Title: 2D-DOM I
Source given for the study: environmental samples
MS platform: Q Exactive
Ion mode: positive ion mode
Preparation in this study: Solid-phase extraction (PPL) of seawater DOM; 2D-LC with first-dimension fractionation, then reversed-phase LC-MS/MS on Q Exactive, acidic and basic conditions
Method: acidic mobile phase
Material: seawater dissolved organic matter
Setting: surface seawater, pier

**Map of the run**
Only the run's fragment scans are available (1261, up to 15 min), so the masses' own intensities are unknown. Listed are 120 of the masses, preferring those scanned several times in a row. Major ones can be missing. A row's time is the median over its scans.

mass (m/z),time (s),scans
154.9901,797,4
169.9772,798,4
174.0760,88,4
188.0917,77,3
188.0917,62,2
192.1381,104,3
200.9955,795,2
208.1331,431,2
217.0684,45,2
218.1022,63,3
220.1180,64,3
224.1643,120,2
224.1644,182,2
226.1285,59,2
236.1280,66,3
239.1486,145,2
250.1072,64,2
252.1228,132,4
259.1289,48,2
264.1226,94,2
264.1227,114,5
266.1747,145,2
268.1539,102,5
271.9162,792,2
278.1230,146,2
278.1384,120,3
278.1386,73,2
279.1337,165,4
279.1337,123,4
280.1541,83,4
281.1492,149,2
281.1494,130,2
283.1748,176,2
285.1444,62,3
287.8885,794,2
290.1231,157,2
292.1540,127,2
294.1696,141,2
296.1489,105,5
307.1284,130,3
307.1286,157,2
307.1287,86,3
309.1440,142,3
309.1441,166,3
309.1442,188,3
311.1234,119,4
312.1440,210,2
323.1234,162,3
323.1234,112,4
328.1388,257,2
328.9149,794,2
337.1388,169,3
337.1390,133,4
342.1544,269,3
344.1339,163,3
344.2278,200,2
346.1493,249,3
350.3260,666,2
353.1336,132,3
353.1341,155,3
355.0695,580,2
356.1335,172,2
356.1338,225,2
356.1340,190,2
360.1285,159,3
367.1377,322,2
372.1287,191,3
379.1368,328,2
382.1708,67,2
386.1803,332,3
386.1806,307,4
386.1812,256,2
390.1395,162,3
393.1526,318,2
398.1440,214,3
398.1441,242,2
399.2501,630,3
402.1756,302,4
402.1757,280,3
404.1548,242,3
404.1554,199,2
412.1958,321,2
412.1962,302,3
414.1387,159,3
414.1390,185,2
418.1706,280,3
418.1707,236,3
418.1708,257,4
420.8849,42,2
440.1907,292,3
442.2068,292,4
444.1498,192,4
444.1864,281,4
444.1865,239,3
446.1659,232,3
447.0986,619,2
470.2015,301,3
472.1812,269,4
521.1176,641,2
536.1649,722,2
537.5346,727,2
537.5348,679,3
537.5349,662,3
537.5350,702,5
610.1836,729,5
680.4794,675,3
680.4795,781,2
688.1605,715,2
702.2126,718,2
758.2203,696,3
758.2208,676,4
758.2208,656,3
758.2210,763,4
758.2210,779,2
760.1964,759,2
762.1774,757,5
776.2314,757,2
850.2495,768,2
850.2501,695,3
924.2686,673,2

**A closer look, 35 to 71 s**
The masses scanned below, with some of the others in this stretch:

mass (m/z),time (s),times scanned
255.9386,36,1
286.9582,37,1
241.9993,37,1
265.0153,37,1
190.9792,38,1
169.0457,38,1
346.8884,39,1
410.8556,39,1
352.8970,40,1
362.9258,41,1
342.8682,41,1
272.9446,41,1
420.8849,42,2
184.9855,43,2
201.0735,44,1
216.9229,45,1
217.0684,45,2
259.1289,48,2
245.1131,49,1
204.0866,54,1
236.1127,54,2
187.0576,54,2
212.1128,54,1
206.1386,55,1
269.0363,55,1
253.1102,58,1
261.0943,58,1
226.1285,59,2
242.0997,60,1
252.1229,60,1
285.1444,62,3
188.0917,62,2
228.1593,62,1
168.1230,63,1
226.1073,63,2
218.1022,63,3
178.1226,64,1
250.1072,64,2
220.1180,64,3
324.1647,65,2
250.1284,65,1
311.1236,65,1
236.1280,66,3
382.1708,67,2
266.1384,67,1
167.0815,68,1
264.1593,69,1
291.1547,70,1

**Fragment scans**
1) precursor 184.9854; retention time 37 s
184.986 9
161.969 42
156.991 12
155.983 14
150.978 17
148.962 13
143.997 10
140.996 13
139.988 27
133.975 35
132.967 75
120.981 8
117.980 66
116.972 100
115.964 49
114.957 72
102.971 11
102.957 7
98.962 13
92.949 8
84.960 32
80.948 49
Reads as inorganic or metal-containing ion.

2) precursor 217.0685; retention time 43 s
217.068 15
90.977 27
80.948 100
Reads as inorganic or metal-containing ion.

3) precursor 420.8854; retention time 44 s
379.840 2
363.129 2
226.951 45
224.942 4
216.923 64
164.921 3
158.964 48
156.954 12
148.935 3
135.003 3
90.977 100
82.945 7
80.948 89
Reads as inorganic or metal-containing ion.

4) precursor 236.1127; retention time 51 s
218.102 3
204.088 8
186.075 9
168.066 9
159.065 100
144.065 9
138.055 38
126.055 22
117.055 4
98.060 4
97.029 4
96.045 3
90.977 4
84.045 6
Likely formula C9H17NO6 ([M+H]+, ion C9H18NO6+).
Assigned peaks:
- 84.045 C4H6NO+
- 117.055 C5H9O3+
- 126.055 C6H8NO2+
- 138.055 C7H8NO2+
- 144.065 C6H10NO3+
- 159.065 C7H11O4+
- 168.066 C8H10NO3+
- 186.075 C8H12NO4+
- 204.088 C8H14NO5+

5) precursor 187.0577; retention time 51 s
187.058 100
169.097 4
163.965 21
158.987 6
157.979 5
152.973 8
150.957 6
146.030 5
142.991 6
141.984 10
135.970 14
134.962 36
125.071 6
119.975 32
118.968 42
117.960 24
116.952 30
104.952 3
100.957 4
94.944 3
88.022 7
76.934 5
The ion is C6H12NaO5+. Another ion of the same compound would help confirm this. Some main peaks are unassigned, so the spectrum may be mixed.

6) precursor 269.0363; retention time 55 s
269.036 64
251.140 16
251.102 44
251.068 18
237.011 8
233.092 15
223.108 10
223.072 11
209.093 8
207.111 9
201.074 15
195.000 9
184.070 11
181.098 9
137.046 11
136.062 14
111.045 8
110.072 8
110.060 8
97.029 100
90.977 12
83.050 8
No formula scored well. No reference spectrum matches.

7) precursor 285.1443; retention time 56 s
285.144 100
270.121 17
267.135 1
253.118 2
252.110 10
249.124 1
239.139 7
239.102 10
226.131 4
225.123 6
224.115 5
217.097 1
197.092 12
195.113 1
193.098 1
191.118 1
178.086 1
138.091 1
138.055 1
[M+H]+ of C13H20N2O5, probably Palythene, CC=CNC1=C(OC)C(=NCC(=O)O)CC(O)(CO)C1. Class: Carboxylic acids and derivatives.
Possible structures for C13H20N2O5 [M+H]+ (probability):
- Palythene, CC=CNC1=C(OC)C(=NCC(=O)O)CC(O)(CO)C1 (76%)
- not listed (24%)
Assigned peaks:
- 138.055 C7H8NO2+
- 138.091 C8H12NO+
- 193.098 C10H13N2O2+
- 195.113 C10H15N2O2+
- 197.092 C9H13N2O3+
- 224.115 C11H16N2O3+•
- 225.123 C11H17N2O3+ (piece *N=C1CC(O)(CO)CC(NC=CC)=C1OC)
- 226.131 C11H18N2O3+•
- 239.102 C11H15N2O4+
- 239.139 C12H19N2O3+
- 249.124 C13H17N2O3+
- 252.110 C12H16N2O4+•
- 253.118 C12H17N2O4+
- 267.135 C13H19N2O4+
- 270.121 C12H18N2O5+•
- 285.144 precursor

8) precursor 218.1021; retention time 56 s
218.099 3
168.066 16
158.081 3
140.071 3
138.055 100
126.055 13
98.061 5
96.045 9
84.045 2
Tentatively COC1C(CO)OC(O)C(NC(C)=O)C1O or a related isomer (C9H17NO6, [M+H-H2O]+). Class: Organooxygen compounds.
Possible structures for C9H17NO6 [M+H-H2O]+ (probability):
- COC1C(CO)OC(O)C(NC(C)=O)C1O (16%)
- COC1C(O)C(CO)OC(O)C1NC(C)=O (16%)
- COCC1OC(O)C(NC(C)=O)C(O)C1O (9%)
- Methyl 2-acetamido-2-deoxy-glucopyranoside, COC1OC(CO)C(O)C(O)C1NC(C)=O (7%)
- not listed (52%)
Assigned peaks:
- 96.045 C5H6NO+
- 98.061 C5H8NO+
- 126.055 C6H8NO2+
- 138.055 C7H8NO2+
- 168.066 C8H10NO3+

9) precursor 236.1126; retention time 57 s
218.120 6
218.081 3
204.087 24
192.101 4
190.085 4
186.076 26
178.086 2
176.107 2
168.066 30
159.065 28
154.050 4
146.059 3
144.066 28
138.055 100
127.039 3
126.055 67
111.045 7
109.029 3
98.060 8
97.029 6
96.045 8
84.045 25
[M+H]+ of C9H17NO6; probably Methyl 2-acetamido-2-deoxy-glucopyranoside, COC1OC(CO)C(O)C(O)C1NC(C)=O or a near isomer. Class: Organooxygen compounds.
Assigned peaks:
- 84.045 C4H6NO+
- 96.045 C5H6NO+
- 97.029 C5H5O2+
- 98.060 C5H8NO+
- 111.045 C6H7O2+
- 126.055 C6H8NO2+
- 138.055 C7H8NO2+
- 144.066 C6H10NO3+
- 159.065 C7H11O4+
- 168.066 C8H10NO3+
- 186.076 C8H12NO4+
- 204.087 C8H14NO5+

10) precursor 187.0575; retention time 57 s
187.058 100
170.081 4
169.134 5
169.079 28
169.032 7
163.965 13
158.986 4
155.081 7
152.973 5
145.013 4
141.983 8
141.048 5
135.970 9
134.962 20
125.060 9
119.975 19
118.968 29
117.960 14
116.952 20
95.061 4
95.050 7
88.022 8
Tentative composition C6H12NaO5+. This scan alone may not settle the call. Some main peaks are unassigned, so the spectrum may be mixed.

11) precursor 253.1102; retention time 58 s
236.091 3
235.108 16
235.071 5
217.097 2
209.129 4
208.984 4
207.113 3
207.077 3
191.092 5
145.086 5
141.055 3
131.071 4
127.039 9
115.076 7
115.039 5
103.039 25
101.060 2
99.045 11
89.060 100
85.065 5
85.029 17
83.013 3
Tentative formulas, best first: C10H21O5S+, score 0.50. If right, neutral C10H20O5S, [M+H]+. If C10H21O5S+: fragments: 191.092 C8H15O5+, 145.086 C7H13O3+, 131.071 C6H11O3+, 127.039 C6H7O3+, 115.076 C6H11O2+, 115.039 C5H7O3+, 103.039 C4H7O3+, 99.045 C5H7O2+, 89.060 C4H9O2+, 85.065 C5H9O+, 85.029 C4H5O2+. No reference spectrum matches.

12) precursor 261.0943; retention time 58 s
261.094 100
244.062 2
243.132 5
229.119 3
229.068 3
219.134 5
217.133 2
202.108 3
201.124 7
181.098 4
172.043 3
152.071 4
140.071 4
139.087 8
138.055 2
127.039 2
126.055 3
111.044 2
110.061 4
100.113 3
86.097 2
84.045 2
Mass differences fit CH4O to 229.068. By mass alone: 152.071 C8H10NO2+, 140.071 C7H10NO2+, 139.087 C7H11N2O+, 138.055 C7H8NO2+, 126.055 C6H8NO2+, 111.044 C6H7O2+, 110.061 C6H8NO+. No formula scored well. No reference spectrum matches.

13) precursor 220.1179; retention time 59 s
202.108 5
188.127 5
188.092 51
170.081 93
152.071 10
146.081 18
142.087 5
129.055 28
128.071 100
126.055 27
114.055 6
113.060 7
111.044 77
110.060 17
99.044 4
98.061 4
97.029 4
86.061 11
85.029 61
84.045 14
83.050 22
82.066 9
Likely formula C9H17NO5 ([M+H]+, ion C9H18NO5+). Class: Organooxygen compounds.
Assigned peaks:
- 82.066 C5H8N+
- 83.050 C5H7O+
- 84.045 C4H6NO+
- 85.029 C4H5O2+
- 86.061 C4H8NO+
- 99.044 C5H7O2+
- 110.060 C6H8NO+
- 111.044 C6H7O2+
- 113.060 C6H9O2+
- 114.055 C5H8NO2+
- 126.055 C6H8NO2+
- 128.071 C6H10NO2+
- 129.055 C6H9O3+
- 142.087 C7H12NO2+
- 146.081 C6H12NO3+
- 152.071 C8H10NO2+
- 170.081 C8H12NO3+
- 188.092 C8H14NO4+
- 202.108 C9H16NO4+

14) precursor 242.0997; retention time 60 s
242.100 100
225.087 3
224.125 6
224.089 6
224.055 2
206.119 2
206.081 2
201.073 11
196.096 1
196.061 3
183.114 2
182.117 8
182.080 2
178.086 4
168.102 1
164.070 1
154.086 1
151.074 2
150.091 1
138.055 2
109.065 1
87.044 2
Elutes with scan 13, and the two masses fit one molecule, C9H17NO5, as [M+H]+ there and [M+Na]+ here. So this ion is probably C9H17NNaO5+.
Assigned peaks:
- 87.044 C4H7O2+
- 109.065 C7H9O+
- 138.055 C7H8NO2+
- 150.091 C9H12NO+
- 154.086 C8H12NO2+
- 164.070 C9H10NO2+
- 168.102 C9H14NO2+
- 182.080 C7H13NNaO3+
- 201.073 C7H14NaO5+
- 224.089 C9H15NNaO4+
- 242.100 precursor

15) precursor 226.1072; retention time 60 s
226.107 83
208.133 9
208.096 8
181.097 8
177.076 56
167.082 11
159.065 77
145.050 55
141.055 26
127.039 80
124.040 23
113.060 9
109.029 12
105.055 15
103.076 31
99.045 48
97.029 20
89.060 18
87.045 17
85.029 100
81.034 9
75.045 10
Ion C11H16NO4+; neutral C11H15NO4, RDBE 5; structure open.
Assigned peaks:
- 75.045 C3H7O2+
- 81.034 C5H5O+
- 85.029 C4H5O2+
- 87.045 C4H7O2+
- 89.060 C4H9O2+
- 97.029 C5H5O2+
- 99.045 C5H7O2+
- 103.076 C5H11O2+
- 105.055 C4H9O3+
- 109.029 C6H5O2+
- 113.060 C6H9O2+
- 124.040 C6H6NO2+
- 127.039 C6H7O3+
- 141.055 C7H9O3+
- 145.050 C6H9O4+
- 159.065 C7H11O4+
- 226.107 precursor

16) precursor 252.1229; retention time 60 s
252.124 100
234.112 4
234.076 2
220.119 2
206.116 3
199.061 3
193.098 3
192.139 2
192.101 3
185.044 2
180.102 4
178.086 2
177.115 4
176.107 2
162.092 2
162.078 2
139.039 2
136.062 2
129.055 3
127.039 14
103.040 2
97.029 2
The ion is C13H18NO4+.
Assigned peaks:
- 97.029 C5H5O2+
- 103.040 C4H7O3+
- 127.039 C6H7O3+
- 129.055 C6H9O3+
- 139.039 C7H7O3+
- 162.092 C10H12NO+
- 176.107 C11H14NO+
- 177.115 C11H15NO+•
- 178.086 C10H12NO2+
- 180.102 C10H14NO2+
- 192.101 C11H14NO2+
- 252.124 precursor

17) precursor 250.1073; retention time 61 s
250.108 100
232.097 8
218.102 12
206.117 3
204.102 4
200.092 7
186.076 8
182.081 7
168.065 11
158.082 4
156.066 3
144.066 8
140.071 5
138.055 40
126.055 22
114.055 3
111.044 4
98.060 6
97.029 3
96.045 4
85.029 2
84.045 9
Likely formula C13H15NO4 ([M+H]+, ion C13H16NO4+).
Assigned peaks:
- 84.045 C4H6NO+
- 85.029 C4H5O2+
- 96.045 C5H6NO+
- 97.029 C5H5O2+
- 98.060 C5H8NO+
- 111.044 C6H7O2+
- 114.055 C5H8NO2+
- 126.055 C6H8NO2+
- 138.055 C7H8NO2+
- 140.071 C7H10NO2+
- 144.066 C6H10NO3+
- 156.066 C7H10NO3+
- 158.082 C7H12NO3+
- 168.065 C8H10NO3+
- 182.081 C9H12NO3+
- 186.076 C8H12NO4+
- 200.092 C9H14NO4+
- 204.102 C12H14NO2+
- 232.097 C13H14NO3+
- 250.108 precursor

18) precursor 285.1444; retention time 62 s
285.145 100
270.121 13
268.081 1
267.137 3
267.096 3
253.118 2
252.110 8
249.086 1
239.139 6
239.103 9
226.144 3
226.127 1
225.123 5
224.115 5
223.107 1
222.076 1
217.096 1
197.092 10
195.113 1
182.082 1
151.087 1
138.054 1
[M+H]+ of C13H20N2O5, probably Palythene, CC=CNC1=C(OC)C(=NCC(=O)O)CC(O)(CO)C1. Class: Carboxylic acids and derivatives.
Possible structures for C13H20N2O5 [M+H]+ (probability):
- Palythene, CC=CNC1=C(OC)C(=NCC(=O)O)CC(O)(CO)C1 (73%)
- not listed (27%)
Assigned peaks:
- 138.054 C7H8NO2+
- 151.087 C8H11N2O+
- 182.082 C9H12NO3+
- 195.113 C10H15N2O2+
- 197.092 C9H13N2O3+
- 222.076 C11H12NO4+
- 224.115 C11H16N2O3+•
- 225.123 C11H17N2O3+ (piece *N=C1CC(O)(CO)CC(NC=CC)=C1OC)
- 226.144 C12H20NO3+
- 239.103 C11H15N2O4+
- 239.139 C12H19N2O3+
- 252.110 C12H16N2O4+•
- 253.118 C12H17N2O4+
- 270.121 C12H18N2O5+•
- 285.145 precursor

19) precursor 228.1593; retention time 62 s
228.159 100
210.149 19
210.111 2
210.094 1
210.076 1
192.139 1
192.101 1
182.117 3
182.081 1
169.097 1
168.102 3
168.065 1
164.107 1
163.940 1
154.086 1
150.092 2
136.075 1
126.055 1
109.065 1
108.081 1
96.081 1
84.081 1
The ion is C12H22NO3+.
Assigned peaks:
- 84.081 C5H10N+
- 96.081 C6H10N+
- 108.081 C7H10N+
- 109.065 C7H9O+
- 150.092 C9H12NO+
- 154.086 C8H12NO2+
- 164.107 C10H14NO+
- 168.102 C9H14NO2+
- 182.117 C10H16NO2+
- 192.139 C12H18NO+
- 210.149 C12H20NO2+
- 228.159 precursor

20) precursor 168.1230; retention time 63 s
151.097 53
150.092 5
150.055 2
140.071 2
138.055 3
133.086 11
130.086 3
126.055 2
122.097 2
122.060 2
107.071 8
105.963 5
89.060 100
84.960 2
[M+NH4]+ of C6H14O4, probably Triethylene glycol, OCCOCCOCCO. Class: Organooxygen compounds.
Possible structures for C6H14O4 [M+NH4]+ (probability):
- Triethylene glycol, OCCOCCOCCO (81%)
- not listed (19%)
Assigned peaks:
- 89.060 C4H9O2+ (piece *CCOCCO)
- 107.071 C4H11O3+ (piece *OCCOCCO)
- 133.086 C6H13O3+
- 151.097 C6H15O4+

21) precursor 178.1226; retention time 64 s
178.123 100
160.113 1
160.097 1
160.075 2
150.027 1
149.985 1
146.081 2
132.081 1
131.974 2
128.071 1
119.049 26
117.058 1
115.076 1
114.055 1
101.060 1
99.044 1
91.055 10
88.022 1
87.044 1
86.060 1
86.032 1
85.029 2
The ion is C11H16NO+. This scan alone may not settle the call.
Possible structures for C11H16NO [M]+ (probability):
- trimethyl(phenacyl)azanium, C[N+](C)(C)CC(=O)c1ccccc1 (46%)
- not listed (54%)
Assigned peaks:
- 91.055 C7H7+
- 119.049 C8H7O+
- 132.081 C9H10N+
- 178.123 precursor

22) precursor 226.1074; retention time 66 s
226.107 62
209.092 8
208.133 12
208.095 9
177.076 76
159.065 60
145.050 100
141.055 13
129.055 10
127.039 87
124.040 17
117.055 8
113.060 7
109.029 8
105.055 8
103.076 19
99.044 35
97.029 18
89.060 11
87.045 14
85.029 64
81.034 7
By mass alone: 159.065 C7H11O4+, 141.055 C7H9O3+, 129.055 C6H9O3+, 127.039 C6H7O3+, 124.040 C6H6NO2+, 117.055 C5H9O3+, 113.060 C6H9O2+, 109.029 C6H5O2+, 105.055 C4H9O3+, 103.076 C5H11O2+, 99.044 C5H7O2+, 97.029 C5H5O2+, 89.060 C4H9O2+, 87.045 C4H7O2+, 85.029 C4H5O2+, 81.034 C5H5O+. No formula scored well. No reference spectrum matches.

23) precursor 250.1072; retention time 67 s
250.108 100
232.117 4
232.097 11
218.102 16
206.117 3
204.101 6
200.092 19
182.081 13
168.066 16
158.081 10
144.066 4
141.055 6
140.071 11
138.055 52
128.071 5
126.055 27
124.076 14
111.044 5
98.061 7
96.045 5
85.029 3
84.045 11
The ion is C13H16NO4+.
Assigned peaks:
- 84.045 C4H6NO+
- 85.029 C4H5O2+
- 96.045 C5H6NO+
- 98.061 C5H8NO+
- 111.044 C6H7O2+
- 124.076 C7H10NO+
- 126.055 C6H8NO2+
- 128.071 C6H10NO2+
- 138.055 C7H8NO2+
- 140.071 C7H10NO2+
- 141.055 C7H9O3+
- 144.066 C6H10NO3+
- 158.081 C7H12NO3+
- 168.066 C8H10NO3+
- 182.081 C9H12NO3+
- 200.092 C9H14NO4+
- 204.101 C12H14NO2+
- 232.097 C13H14NO3+
- 250.108 precursor

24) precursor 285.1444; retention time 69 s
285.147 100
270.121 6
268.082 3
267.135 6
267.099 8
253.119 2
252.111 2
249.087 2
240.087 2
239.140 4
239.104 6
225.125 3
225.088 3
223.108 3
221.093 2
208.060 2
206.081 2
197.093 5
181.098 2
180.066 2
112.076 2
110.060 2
Mass differences fit H2O to 267.135, CH2O2 to 239.140, C2H6O to 239.104, C2H4O2 to 225.125. By mass alone: 112.076 C6H10NO+, 110.060 C6H8NO+. No formula scored well. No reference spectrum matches.

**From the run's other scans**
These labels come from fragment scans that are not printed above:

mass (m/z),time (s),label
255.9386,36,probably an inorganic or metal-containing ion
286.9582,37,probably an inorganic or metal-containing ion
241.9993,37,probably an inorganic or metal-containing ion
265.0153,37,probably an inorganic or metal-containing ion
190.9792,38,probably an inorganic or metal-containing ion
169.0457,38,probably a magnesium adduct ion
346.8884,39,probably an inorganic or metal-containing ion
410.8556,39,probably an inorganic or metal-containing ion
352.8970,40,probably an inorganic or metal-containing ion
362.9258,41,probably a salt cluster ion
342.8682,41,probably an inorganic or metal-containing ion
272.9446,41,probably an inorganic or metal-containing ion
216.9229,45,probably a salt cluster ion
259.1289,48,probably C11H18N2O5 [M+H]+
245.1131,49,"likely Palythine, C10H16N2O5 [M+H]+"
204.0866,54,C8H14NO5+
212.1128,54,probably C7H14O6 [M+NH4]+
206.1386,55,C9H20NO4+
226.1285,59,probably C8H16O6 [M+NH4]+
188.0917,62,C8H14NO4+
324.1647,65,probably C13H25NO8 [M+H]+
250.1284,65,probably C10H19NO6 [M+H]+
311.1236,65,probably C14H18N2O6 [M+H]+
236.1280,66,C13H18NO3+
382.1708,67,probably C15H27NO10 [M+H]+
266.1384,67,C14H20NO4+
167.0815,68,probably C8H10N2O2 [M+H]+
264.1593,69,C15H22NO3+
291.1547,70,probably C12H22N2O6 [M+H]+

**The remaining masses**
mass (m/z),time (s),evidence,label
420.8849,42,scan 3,probably an inorganic or metal-containing ion
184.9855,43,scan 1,probably an inorganic or metal-containing ion
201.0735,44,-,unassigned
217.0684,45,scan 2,probably an inorganic or metal-containing ion
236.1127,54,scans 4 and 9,"likely Methyl 2-acetamido-2-deoxy-glucopyranoside or an isomer, C9H17NO6 [M+H]+"
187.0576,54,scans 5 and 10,probably C6H12NaO5+ (the spectrum may be mixed)
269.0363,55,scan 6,unassigned
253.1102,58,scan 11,unassigned
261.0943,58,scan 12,unassigned
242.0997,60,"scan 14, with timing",probably [M+Na]+ of the molecule that gives 220.1180 (C9H17NO5)
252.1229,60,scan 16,C13H18NO4+
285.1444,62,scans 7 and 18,"likely Palythene, C13H20N2O5 [M+H]+"
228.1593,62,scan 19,C12H22NO3+
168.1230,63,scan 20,"likely Triethylene glycol, C6H14O4 [M+NH4]+, usually a lab contaminant"
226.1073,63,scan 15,C11H16NO4+
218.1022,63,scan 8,"tentatively COC1C(CO)OC(O)C(NC(C)=O)C1O or an isomer, C9H17NO6 [M+H-H2O]+"
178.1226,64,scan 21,probably C11H16NO+
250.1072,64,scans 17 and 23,probably C13H15NO4 [M+H]+
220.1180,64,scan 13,probably C9H17NO5 [M+H]+

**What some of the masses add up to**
- At 64 s, 2 masses probably come from one molecule, C9H17NO5: 220.1180 [M+H]+ and 242.0997 [M+Na]+.